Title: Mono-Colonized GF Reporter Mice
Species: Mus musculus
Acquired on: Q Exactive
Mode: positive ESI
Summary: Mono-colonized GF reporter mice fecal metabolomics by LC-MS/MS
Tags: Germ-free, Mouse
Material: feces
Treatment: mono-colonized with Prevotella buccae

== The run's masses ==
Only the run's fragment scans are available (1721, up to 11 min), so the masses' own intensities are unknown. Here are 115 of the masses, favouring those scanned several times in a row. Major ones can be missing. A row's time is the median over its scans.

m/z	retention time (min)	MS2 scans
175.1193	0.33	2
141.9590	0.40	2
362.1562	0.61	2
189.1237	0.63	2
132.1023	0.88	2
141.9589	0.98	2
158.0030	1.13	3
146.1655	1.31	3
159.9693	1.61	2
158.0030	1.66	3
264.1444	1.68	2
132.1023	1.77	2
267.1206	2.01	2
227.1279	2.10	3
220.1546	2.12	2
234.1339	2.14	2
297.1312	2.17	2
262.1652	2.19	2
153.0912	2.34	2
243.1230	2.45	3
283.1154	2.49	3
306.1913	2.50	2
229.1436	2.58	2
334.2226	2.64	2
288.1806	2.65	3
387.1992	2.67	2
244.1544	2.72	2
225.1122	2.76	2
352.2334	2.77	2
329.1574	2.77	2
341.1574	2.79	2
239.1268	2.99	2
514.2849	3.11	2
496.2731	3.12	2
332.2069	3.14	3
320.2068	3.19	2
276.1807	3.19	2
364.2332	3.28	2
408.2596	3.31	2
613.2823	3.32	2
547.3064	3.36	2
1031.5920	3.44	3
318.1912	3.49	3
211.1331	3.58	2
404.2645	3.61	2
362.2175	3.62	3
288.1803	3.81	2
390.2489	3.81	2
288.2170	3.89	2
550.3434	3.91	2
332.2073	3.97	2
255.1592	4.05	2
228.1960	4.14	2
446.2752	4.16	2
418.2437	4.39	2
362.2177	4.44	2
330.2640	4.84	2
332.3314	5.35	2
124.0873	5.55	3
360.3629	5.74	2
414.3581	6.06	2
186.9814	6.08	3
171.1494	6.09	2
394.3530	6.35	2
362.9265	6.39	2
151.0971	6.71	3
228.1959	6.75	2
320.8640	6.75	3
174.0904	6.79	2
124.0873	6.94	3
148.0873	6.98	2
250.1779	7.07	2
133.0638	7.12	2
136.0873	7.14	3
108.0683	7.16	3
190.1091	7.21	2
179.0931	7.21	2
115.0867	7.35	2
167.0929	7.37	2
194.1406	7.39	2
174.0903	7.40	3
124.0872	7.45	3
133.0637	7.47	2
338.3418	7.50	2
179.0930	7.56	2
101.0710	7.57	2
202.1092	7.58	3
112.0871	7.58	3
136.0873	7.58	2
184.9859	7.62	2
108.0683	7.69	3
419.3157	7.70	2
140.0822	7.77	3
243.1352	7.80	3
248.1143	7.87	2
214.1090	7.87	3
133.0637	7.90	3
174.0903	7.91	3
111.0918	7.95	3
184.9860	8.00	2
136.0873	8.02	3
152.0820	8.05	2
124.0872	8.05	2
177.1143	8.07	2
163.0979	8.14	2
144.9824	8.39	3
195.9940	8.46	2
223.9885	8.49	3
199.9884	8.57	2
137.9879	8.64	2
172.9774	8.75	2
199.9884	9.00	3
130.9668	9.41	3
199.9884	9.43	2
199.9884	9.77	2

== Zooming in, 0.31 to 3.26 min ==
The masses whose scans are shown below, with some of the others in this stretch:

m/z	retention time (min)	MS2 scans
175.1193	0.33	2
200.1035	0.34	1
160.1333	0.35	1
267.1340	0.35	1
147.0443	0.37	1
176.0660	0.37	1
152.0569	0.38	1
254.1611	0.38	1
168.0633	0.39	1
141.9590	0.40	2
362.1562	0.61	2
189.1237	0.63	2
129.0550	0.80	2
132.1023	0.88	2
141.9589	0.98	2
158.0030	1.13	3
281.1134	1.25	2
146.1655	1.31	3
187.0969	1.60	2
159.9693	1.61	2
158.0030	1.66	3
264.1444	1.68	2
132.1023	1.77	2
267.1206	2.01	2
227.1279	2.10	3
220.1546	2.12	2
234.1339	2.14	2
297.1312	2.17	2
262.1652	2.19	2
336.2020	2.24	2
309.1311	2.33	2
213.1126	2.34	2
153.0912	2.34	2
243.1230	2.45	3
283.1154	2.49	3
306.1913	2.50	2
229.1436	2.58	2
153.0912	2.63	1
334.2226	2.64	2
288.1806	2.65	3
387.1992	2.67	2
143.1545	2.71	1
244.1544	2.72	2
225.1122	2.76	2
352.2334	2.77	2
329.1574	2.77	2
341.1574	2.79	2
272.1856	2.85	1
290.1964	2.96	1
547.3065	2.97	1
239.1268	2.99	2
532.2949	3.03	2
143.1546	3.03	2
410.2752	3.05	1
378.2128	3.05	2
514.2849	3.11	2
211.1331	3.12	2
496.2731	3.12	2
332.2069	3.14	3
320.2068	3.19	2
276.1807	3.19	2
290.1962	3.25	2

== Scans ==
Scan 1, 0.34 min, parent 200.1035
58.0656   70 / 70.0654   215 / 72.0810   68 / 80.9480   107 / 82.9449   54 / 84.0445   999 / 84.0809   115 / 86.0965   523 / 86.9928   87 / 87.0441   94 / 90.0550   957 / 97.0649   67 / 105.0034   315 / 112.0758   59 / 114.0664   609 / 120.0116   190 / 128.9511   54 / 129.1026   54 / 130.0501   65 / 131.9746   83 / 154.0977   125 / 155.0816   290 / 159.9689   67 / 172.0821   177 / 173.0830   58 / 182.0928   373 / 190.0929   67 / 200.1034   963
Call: Tentative composition C8H14N3O3+. (p = 0.82).
Peak assignments:
200.1034: C8H14N3O3+ (precursor)
182.0928: C8H12N3O2+ (H2O lost)
155.0816: C7H11N2O2+ (CH3NO lost)
154.0977: C7H12N3O+ (CH2O2 lost)
130.0501: C5H8NO3+ (C3H6N2 lost)
129.1026: C6H13N2O+ (C2HNO2 lost)
114.0664: C4H8N3O+ (C4H6O2 lost)
112.0758: C6H10NO+ (C2H4N2O2 lost)
97.0649: C6H9O+
90.0550: C3H8NO2+
87.0441: C4H7O2+
86.0965: C5H12N+
84.0809: C5H10N+
84.0445: C4H6NO+
72.0810: C4H10N+
70.0654: C4H8N+
58.0656: C3H8N+

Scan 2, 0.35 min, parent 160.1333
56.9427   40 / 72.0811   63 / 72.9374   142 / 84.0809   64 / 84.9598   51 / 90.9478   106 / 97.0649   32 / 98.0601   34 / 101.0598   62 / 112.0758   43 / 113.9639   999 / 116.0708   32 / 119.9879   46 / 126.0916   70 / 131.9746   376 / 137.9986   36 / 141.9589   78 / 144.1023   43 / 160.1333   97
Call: Tentative composition C8H18NO2+. Some main peaks are unassigned, so the spectrum may be mixed.

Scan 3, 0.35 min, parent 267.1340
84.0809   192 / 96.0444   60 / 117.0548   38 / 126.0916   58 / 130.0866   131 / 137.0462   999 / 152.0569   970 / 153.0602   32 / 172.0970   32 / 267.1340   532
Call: The ion is C13H19N2O4+. This scan alone may not settle the call.

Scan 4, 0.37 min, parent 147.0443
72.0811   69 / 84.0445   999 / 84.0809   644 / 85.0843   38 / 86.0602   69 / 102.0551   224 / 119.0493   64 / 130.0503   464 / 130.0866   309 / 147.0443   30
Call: Fragments with one fitting formula: 86.0602 C4H8NO+, 84.0809 C5H10N+, 84.0445 C4H6NO+, 72.0811 C4H10N+. Often a marker: 84.0809 (lysine or pipecolate immonium), 84.0445 (glutamate or glutamine fragment); isomers are possible.

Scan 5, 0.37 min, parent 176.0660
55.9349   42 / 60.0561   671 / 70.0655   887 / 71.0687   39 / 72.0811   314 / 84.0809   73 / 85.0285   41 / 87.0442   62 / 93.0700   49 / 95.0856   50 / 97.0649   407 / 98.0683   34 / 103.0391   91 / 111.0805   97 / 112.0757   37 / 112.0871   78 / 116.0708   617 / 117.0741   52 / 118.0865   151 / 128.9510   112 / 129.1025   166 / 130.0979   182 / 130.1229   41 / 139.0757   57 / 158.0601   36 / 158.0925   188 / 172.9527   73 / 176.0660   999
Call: Fragments with one fitting formula: 103.0391 C4H7O3+.

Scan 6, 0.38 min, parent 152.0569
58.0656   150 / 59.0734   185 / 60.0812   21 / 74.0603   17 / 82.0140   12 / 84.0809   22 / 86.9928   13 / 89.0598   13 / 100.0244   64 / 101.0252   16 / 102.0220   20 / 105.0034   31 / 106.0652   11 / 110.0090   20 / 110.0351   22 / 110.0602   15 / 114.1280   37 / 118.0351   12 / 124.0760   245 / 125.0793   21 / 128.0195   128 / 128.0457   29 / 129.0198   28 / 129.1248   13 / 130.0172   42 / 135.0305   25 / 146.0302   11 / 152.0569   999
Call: Tentative composition C5H6N5O+.

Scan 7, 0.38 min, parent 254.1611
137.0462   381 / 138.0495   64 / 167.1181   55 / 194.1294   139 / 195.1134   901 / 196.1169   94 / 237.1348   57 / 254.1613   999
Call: [M+H]+ of C11H19N5O2; a weak lead is Verpacamide A, NC(N)=NCCCC1NC(=O)C2CCCN2C1=O or something close to it. (p = 0.51). Class: Carboxylic acids and derivatives.
Peak assignments:
254.1613: C11H20N5O2+ (precursor)
237.1348: C11H17N4O2+ (NH3 lost)
195.1134: C10H15N2O2+ (CH5N3 lost)
194.1294: C10H16N3O+ (CH4N2O lost)
167.1181: C9H15N2O+ (C2H5N3O lost)
137.0462: C5H5N4O+

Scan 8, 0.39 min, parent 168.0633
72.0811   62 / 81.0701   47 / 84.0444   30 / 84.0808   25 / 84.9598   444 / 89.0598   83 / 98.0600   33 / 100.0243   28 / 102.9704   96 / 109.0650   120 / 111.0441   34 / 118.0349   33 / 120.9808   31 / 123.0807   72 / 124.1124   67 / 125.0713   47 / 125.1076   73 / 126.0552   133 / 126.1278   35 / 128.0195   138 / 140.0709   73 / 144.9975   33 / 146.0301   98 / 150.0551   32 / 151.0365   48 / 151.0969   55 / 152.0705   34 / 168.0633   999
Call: The ion is C6H11NNaO3+. Another ion of the same compound would help confirm this.

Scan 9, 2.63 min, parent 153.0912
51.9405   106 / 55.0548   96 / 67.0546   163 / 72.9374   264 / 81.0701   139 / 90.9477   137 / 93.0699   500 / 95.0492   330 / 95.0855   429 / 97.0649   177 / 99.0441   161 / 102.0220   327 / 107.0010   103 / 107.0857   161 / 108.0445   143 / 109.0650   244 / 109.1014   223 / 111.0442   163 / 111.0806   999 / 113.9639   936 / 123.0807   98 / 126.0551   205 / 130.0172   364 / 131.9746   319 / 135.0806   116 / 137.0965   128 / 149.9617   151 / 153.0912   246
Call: Likely formula C9H12O2 ([M+H]+, ion C9H13O2+). (p = 0.78).
Peak assignments:
153.0912: C9H13O2+ (precursor)
135.0806: C9H11O+ (H2O lost)
111.0806: C7H11O+ (C2H2O lost)
111.0442: C6H7O2+ (C3H6 lost)
109.1014: C8H13+ (CO2 lost)
109.0650: C7H9O+ (C2H4O lost)
107.0857: C8H11+ (CH2O2 lost)
99.0441: C5H7O2+ (C4H6 lost)
97.0649: C6H9O+ (C3H4O lost)
95.0855: C7H11+ (C2H2O2 lost)
95.0492: C6H7O+ (C3H6O lost)
93.0699: C7H9+ (C2H4O2 lost)
81.0701: C6H9+ (C3H4O2 lost)
67.0546: C5H7+ (C4H6O2 lost)
55.0548: C4H7+ (C5H6O2 lost)
Structure candidates for C9H12O2 [M+H]+, most likely first:
2-Propenyl 2,4-hexadienoate, C=CCOC(=O)C=CC=CC 8%
4-(5-methyl-2-furanyl)-2-butanone, CC(=O)CCc1ccc(C)o1 3%
other 89%

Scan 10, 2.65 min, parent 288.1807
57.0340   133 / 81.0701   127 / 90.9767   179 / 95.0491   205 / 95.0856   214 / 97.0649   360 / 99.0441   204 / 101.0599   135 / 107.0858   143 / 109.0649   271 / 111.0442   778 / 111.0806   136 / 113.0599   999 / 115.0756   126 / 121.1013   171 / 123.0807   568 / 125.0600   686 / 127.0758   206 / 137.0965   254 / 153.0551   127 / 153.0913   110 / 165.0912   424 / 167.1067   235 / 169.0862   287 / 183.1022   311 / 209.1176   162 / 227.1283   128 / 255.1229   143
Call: Likely formula C14H22O5 ([M+NH4]+, ion C14H26NO5+). (p = 0.77).
Peak assignments:
227.1283: C12H19O4+ (C2H7NO lost)
209.1176: C12H17O3+
183.1022: C10H15O3+
169.0862: C9H13O3+
167.1067: C10H15O2+
153.0913: C9H13O2+
153.0551: C8H9O3+
137.0965: C9H13O+
127.0758: C7H11O2+
125.0600: C7H9O2+
121.1013: C9H13+
115.0756: C6H11O2+
113.0599: C6H9O2+
111.0806: C7H11O+
111.0442: C6H7O2+
109.0649: C7H9O+
107.0858: C8H11+
101.0599: C5H9O2+
99.0441: C5H7O2+
97.0649: C6H9O+
95.0856: C7H11+
95.0491: C6H7O+
81.0701: C6H9+
57.0340: C3H5O+

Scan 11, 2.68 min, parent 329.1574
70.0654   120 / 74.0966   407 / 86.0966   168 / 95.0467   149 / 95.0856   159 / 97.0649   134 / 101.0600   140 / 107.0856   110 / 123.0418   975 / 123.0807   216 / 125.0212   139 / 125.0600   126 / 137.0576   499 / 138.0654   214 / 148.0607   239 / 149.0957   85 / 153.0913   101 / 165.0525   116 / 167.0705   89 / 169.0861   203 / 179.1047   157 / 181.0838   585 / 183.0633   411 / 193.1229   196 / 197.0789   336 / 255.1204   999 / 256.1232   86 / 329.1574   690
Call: Fragments with one fitting formula: 125.0600 C7H9O2+, 107.0856 C8H11+, 101.0600 C5H9O2+, 97.0649 C6H9O+, 95.0856 C7H11+, 86.0966 C5H12N+, 74.0966 C4H12N+, 70.0654 C4H8N+. Often a marker: 86.0966 (leucine or isoleucine immonium); isomers are possible.

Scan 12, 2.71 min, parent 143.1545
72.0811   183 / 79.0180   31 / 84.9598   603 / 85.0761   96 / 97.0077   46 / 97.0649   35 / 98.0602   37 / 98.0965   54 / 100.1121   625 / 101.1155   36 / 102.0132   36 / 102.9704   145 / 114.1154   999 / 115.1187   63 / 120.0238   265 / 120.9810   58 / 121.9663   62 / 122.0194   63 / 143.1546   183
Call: Likely formula C8H18N2 ([M+H]+, ion C8H19N2+). (p = 0.74).
Peak assignments:
143.1546: C8H19N2+ (precursor)
100.1121: C6H14N+ (C2H5N lost)
98.0965: C6H12N+ (C2H7N lost)
85.0761: C4H9N2+ (C4H10 lost)
72.0811: C4H10N+ (C4H9N lost)

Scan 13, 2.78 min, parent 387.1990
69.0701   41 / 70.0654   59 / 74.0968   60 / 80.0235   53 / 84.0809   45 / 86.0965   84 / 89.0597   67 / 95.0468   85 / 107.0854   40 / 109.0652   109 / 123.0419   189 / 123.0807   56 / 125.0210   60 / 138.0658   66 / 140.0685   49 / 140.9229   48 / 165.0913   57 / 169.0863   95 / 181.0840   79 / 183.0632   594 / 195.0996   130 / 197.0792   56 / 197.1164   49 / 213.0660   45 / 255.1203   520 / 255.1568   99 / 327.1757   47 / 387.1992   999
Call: Mass differences fit C5H8O4 to 255.1568. Fragments with one fitting formula: 138.0658 C6H8N3O+, 109.0652 C7H9O+, 107.0854 C8H11+, 89.0597 C4H9O2+, 86.0965 C5H12N+, 84.0809 C5H10N+, 74.0968 C4H12N+, 70.0654 C4H8N+, 69.0701 C5H9+.

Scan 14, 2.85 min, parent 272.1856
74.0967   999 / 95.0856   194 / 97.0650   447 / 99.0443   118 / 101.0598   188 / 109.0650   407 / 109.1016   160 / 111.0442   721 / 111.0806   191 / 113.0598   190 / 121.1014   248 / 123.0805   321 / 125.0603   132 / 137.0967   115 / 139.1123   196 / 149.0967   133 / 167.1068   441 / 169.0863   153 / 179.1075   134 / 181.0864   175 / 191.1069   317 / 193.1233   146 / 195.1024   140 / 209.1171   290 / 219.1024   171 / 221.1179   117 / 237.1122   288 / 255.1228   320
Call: Tentative composition C14H26NO4+. (p = 0.59).
Peak assignments:
209.1171: C12H17O3+
195.1024: C11H15O3+
193.1233: C12H17O2+
191.1069: C12H15O2+
179.1075: C11H15O2+
169.0863: C9H13O3+
167.1068: C10H15O2+
149.0967: C10H13O+
139.1123: C9H15O+
137.0967: C9H13O+
125.0603: C7H9O2+
121.1014: C9H13+
113.0598: C6H9O2+
111.0806: C7H11O+
111.0442: C6H7O2+
109.1016: C8H13+
109.0650: C7H9O+
101.0598: C5H9O2+
99.0443: C5H7O2+
97.0650: C6H9O+
95.0856: C7H11+

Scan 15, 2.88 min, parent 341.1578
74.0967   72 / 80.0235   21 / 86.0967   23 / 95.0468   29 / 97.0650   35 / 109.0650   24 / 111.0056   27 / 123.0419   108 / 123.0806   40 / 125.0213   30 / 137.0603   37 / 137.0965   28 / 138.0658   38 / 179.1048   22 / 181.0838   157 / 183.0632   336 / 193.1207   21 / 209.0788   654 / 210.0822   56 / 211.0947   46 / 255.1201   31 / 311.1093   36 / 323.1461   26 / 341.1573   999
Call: Likely formula C15H26O7 ([M+Na]+, ion C15H26NaO7+). (p = 0.79).
Peak assignments:
341.1573: C15H26NaO7+ (precursor)
323.1461: C15H24NaO6+ (H2O lost)
255.1201: C11H20NaO5+ (C4H6O2 lost)
211.0947: C9H16NaO4+
209.0788: C9H14NaO4+
183.0632: C7H12NaO4+
181.0838: C8H14NaO3+
137.0965: C9H13O+
137.0603: C8H9O2+
125.0213: C4H6NaO3+
123.0419: C5H8NaO2+
111.0056: C3H4NaO3+
97.0650: C6H9O+
95.0468: C4H8NaO+

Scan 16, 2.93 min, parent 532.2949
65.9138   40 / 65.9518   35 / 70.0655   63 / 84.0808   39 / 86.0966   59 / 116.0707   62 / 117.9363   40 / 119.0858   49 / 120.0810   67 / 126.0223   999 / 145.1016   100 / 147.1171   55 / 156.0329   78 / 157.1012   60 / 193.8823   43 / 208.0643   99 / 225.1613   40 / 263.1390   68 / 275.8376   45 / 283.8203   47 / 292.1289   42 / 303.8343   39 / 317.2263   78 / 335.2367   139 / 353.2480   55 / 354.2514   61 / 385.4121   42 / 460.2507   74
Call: Tentative composition C26H46NO8S+. (p = 0.57).
Peak assignments:
460.2507: C26H38NO4S+
353.2480: C24H33O2+
335.2367: C24H31O+
317.2263: C24H29+
208.0643: C7H14NO4S+
157.1012: C12H13+
156.0329: C3H10NO4S+
147.1171: C11H15+
145.1016: C11H13+
126.0223: C2H8NO3S+
120.0810: C8H10N+
119.0858: C9H11+
116.0707: C5H10NO2+
86.0966: C5H12N+
70.0655: C4H8N+
Structure candidates for C26H45NO8S [M+H]+, most likely first:
CC(CCC(=O)NCCS(=O)(=O)O)C1CCC2(O)C3C(O)CC4CC(O)CC(O)C4(C)C3CCC12C 6%
CC(CCC(=O)NCCS(=O)(=O)O)C1CCC2C3C(O)C(O)C4CC(O)C(O)CC4(C)C3CCC12C (in silico) 5%
CC(CCC(=O)NCCS(=O)(=O)O)C1CCC2C3C(O)CC4C(O)C(O)CCC4(C)C3CC(O)C12C 3%
CC(CCC(=O)NCCS(=O)(=O)O)C1CCC2C3C(O)C(O)C4CC(O)CCC4(C)C3CC(O)C12C (in silico) 3%
other 83%

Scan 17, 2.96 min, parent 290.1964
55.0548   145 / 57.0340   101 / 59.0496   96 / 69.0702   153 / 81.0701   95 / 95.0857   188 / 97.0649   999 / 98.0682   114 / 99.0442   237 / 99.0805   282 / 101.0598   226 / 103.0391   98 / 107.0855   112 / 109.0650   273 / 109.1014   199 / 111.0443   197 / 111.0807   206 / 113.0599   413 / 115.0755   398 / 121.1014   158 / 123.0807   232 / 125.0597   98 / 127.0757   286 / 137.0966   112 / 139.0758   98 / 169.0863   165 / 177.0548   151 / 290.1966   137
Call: Likely formula C14H24O5 ([M+NH4]+, ion C14H28NO5+). This scan alone may not settle the call. (p = 0.81).
Peak assignments:
290.1966: C14H28NO5+ (precursor)
139.0758: C8H11O2+
137.0966: C9H13O+
127.0757: C7H11O2+
125.0597: C7H9O2+
121.1014: C9H13+
115.0755: C6H11O2+
113.0599: C6H9O2+
111.0807: C7H11O+
111.0443: C6H7O2+
109.1014: C8H13+
109.0650: C7H9O+
107.0855: C8H11+
103.0391: C4H7O3+
101.0598: C5H9O2+
99.0805: C6H11O+
99.0442: C5H7O2+
97.0649: C6H9O+
95.0857: C7H11+
81.0701: C6H9+
69.0702: C5H9+
59.0496: C3H7O+
57.0340: C3H5O+
55.0548: C4H7+

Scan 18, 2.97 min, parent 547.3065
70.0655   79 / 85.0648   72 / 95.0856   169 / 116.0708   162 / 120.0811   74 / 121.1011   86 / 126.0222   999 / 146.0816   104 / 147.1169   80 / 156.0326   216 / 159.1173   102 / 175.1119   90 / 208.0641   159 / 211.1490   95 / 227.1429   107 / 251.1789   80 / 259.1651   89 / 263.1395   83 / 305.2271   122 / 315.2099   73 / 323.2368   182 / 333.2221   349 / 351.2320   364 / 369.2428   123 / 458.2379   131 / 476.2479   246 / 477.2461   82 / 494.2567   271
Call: Likely formula C26H43NO8S ([M+NH4]+, ion C26H47N2O8S+). (p = 0.74). Class: Steroids and steroid derivatives.
Peak assignments:
494.2567: C26H40NO6S+ (2 H2O + NH3 lost)
476.2479: C26H38NO5S+
458.2379: C26H36NO4S+
315.2099: C16H31N2O2S+
263.1395: C14H19N2O3+
259.1651: C12H23N2O4+
227.1429: C16H19O+
211.1490: C16H19+
208.0641: C7H14NO4S+
175.1119: C12H15O+
159.1173: C12H15+
156.0326: C3H10NO4S+
147.1169: C11H15+
146.0816: C6H12NO3+
126.0222: C2H8NO3S+
121.1011: C9H13+
120.0811: C8H10N+
116.0708: C5H10NO2+
95.0856: C7H11+
85.0648: C5H9O+
70.0655: C4H8N+

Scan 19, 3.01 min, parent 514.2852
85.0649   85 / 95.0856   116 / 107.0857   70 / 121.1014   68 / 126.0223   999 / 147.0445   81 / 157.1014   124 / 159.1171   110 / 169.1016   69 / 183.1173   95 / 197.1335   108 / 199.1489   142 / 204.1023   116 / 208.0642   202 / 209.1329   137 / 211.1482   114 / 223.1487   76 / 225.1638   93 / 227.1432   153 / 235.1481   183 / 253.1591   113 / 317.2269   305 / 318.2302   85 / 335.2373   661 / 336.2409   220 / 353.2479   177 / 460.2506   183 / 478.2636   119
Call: [M+H]+ of C26H43NO7S; best candidate, uncertain: 7-oxo-taurodeoxycholate, CC(CCC(=O)NCCS(=O)(=O)O)C1CCC2C3C(=O)CC4CC(O)CCC4(C)C3CC(O)C12C. (p = 0.53). Class: Steroids and steroid derivatives.
Peak assignments:
478.2636: C26H40NO5S+ (2 H2O lost)
460.2506: C26H38NO4S+ (3 H2O lost)
353.2479: C24H33O2+
335.2373: C24H31O+
317.2269: C24H29+
253.1591: C18H21O+
235.1481: C18H19+
227.1432: C16H19O+
225.1638: C17H21+
223.1487: C17H19+
211.1482: C16H19+
209.1329: C16H17+
208.0642: C7H14NO4S+
204.1023: C12H14NO2+
199.1489: C15H19+
197.1335: C15H17+
183.1173: C14H15+
169.1016: C13H13+
159.1171: C12H15+
157.1014: C12H13+
147.0445: C9H7O2+
126.0223: C2H8NO3S+
121.1014: C9H13+
107.0857: C8H11+
95.0856: C7H11+
85.0649: C5H9O+
Structure candidates for C26H43NO7S [M+H]+, most likely first:
7-oxo-taurodeoxycholate, CC(CCC(=O)NCCS(=O)(=O)O)C1CCC2C3C(=O)CC4CC(O)CCC4(C)C3CC(O)C12C 53%
other 47%

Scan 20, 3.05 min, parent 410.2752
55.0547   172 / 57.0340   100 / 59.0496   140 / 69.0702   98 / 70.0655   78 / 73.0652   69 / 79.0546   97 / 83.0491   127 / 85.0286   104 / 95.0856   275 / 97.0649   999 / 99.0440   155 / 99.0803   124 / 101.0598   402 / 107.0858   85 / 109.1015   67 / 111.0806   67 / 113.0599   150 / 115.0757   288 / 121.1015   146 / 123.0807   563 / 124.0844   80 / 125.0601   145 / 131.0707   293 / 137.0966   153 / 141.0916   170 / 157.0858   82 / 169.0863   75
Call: Likely formula C19H36O8 ([M+NH4]+, ion C19H40NO8+). (p = 0.81).
Peak assignments:
169.0863: C9H13O3+
157.0858: C8H13O3+
141.0916: C8H13O2+
137.0966: C9H13O+
131.0707: C6H11O3+
125.0601: C7H9O2+
121.1015: C9H13+
115.0757: C6H11O2+
113.0599: C6H9O2+
111.0806: C7H11O+
109.1015: C8H13+
107.0858: C8H11+
101.0598: C5H9O2+
99.0803: C6H11O+
99.0440: C5H7O2+
97.0649: C6H9O+
95.0856: C7H11+
85.0286: C4H5O2+
83.0491: C5H7O+
79.0546: C6H7+
73.0652: C4H9O+
69.0702: C5H9+
59.0496: C3H7O+
57.0340: C3H5O+
55.0547: C4H7+

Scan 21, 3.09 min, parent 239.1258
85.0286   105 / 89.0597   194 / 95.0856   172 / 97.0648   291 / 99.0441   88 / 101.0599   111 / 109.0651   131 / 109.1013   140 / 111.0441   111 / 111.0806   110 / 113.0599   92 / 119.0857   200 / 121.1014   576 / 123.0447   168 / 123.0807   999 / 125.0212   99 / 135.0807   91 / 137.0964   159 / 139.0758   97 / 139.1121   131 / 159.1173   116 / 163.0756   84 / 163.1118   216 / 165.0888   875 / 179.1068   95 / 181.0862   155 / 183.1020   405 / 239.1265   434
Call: Likely formula C11H20O4 ([M+Na]+, ion C11H20NaO4+). This scan alone may not settle the call. (p = 0.81).
Peak assignments:
239.1265: C11H20NaO4+ (precursor)
183.1020: C10H15O3+
179.1068: C11H15O2+
165.0888: C8H14NaO2+ (C3H6O2 lost)
163.1118: C11H15O+
139.1121: C9H15O+
139.0758: C8H11O2+
137.0964: C9H13O+
135.0807: C9H11O+
125.0212: C4H6NaO3+
123.0447: C7H7O2+
121.1014: C9H13+
119.0857: C9H11+
113.0599: C6H9O2+
111.0806: C7H11O+
111.0441: C6H7O2+
109.1013: C8H13+
109.0651: C7H9O+
101.0599: C5H9O2+
99.0441: C5H7O2+
97.0648: C6H9O+
95.0856: C7H11+
89.0597: C4H9O2+
85.0286: C4H5O2+

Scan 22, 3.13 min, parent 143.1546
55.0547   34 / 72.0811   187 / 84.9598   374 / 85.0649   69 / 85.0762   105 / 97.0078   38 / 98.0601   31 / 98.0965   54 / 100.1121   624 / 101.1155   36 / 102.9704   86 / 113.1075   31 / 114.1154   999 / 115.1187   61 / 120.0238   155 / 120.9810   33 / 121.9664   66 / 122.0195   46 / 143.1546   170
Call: Likely formula C8H18N2 ([M+H]+, ion C8H19N2+). (p = 0.73).
Peak assignments:
143.1546: C8H19N2+ (precursor)
100.1121: C6H14N+ (C2H5N lost)
98.0965: C6H12N+ (C2H7N lost)
85.0762: C4H9N2+ (C4H10 lost)
72.0811: C4H10N+ (C4H9N lost)

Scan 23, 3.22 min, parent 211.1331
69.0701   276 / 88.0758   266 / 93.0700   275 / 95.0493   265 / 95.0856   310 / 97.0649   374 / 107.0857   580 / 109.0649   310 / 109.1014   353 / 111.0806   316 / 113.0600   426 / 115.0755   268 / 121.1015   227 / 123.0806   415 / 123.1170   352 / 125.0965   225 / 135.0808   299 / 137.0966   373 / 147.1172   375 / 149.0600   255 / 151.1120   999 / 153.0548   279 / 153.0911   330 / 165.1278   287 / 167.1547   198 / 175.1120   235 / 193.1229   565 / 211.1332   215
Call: Likely formula C12H18O3 ([M+H]+, ion C12H19O3+). (p = 0.81).
Peak assignments:
211.1332: C12H19O3+ (precursor)
193.1229: C12H17O2+ (H2O lost)
175.1120: C12H15O+ (2 H2O lost)
165.1278: C11H17O+ (CH2O2 lost)
153.0911: C9H13O2+ (C3H6O lost)
153.0548: C8H9O3+ (C4H10 lost)
151.1120: C10H15O+ (C2H4O2 lost)
149.0600: C9H9O2+
147.1172: C11H15+ (CH2O2 + H2O lost)
137.0966: C9H13O+ (C3H6O2 lost)
135.0808: C9H11O+ (C3H8O2 lost)
125.0965: C8H13O+ (C4H6O2 lost)
123.1170: C9H15+ (C3H4O3 lost)
121.1015: C9H13+ (C3H6O3 lost)
115.0755: C6H11O2+ (C6H8O lost)
113.0600: C6H9O2+ (C6H10O lost)
111.0806: C7H11O+
109.1014: C8H13+
109.0649: C7H9O+
107.0857: C8H11+
97.0649: C6H9O+
95.0856: C7H11+
95.0493: C6H7O+
93.0700: C7H9+
69.0701: C5H9+

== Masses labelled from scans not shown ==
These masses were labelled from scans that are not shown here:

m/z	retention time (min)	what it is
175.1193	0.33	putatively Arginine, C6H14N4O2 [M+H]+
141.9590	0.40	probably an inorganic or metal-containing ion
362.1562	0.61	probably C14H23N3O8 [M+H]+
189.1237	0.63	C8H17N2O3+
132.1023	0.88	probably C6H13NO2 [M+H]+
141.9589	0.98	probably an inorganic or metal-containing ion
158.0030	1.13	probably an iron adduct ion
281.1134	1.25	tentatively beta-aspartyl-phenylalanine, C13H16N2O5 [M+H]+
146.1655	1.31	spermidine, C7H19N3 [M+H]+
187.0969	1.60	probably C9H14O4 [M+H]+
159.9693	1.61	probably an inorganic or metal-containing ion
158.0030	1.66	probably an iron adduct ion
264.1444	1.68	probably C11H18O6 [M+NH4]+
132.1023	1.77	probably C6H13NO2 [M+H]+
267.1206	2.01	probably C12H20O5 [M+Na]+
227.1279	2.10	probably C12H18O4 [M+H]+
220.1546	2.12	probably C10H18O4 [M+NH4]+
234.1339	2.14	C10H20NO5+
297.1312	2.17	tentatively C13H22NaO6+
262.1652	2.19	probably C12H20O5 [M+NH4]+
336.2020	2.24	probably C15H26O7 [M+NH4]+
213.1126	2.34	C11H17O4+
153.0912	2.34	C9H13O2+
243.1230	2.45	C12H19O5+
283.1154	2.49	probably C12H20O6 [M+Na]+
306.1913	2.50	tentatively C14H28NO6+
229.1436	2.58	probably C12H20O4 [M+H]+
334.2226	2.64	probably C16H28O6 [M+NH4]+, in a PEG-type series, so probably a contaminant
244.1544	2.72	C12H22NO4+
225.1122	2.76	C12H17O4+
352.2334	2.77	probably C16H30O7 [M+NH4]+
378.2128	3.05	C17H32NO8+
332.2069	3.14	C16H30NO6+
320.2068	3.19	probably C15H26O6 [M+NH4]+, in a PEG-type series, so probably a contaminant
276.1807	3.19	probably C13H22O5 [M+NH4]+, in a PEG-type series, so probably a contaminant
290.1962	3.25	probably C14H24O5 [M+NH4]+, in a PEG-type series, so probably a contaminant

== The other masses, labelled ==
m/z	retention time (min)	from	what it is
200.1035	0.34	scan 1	tentatively C8H14N3O3+
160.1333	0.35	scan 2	tentatively C8H18NO2+ (the spectrum may be mixed)
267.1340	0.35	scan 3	probably C13H19N2O4+
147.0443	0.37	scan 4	not assigned
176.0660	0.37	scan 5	not assigned
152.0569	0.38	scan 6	tentatively C5H6N5O+
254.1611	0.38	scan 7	tentatively Verpacamide A or an isomer, C11H19N5O2 [M+H]+
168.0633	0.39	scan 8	probably C6H11NNaO3+
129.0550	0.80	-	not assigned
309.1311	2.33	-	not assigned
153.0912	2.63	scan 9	probably C9H12O2 [M+H]+
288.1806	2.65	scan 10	probably C14H22O5 [M+NH4]+
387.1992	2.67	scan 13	not assigned
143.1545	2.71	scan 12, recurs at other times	probably C8H18N2 [M+H]+ (perhaps background, or a peak's tail)
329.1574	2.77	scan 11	not assigned
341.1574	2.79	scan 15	probably C15H26O7 [M+Na]+
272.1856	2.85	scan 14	tentatively C14H26NO4+
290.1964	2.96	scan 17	probably C14H24O5 [M+NH4]+, in a PEG-type series, so probably a contaminant
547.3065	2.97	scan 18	probably C26H43NO8S [M+NH4]+
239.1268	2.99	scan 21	probably C11H20O4 [M+Na]+
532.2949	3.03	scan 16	tentatively C26H46NO8S+
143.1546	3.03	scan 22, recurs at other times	probably C8H18N2 [M+H]+ (perhaps background, or a peak's tail)
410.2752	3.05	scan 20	probably C19H36O8 [M+NH4]+
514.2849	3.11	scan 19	tentatively 7-oxo-taurodeoxycholate, C26H43NO7S [M+H]+
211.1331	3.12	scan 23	probably C12H18O3 [M+H]+
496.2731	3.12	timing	probably [M+H-H2O]+ of the molecule that gives 514.2849 (tentatively 7-oxo-taurodeoxycholate)

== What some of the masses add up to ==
- At 3.11 min, 2 masses probably come from one molecule, tentatively 7-oxo-taurodeoxycholate (C26H43NO7S): 514.2849 [M+H]+ and 496.2731 [M+H-H2O]+.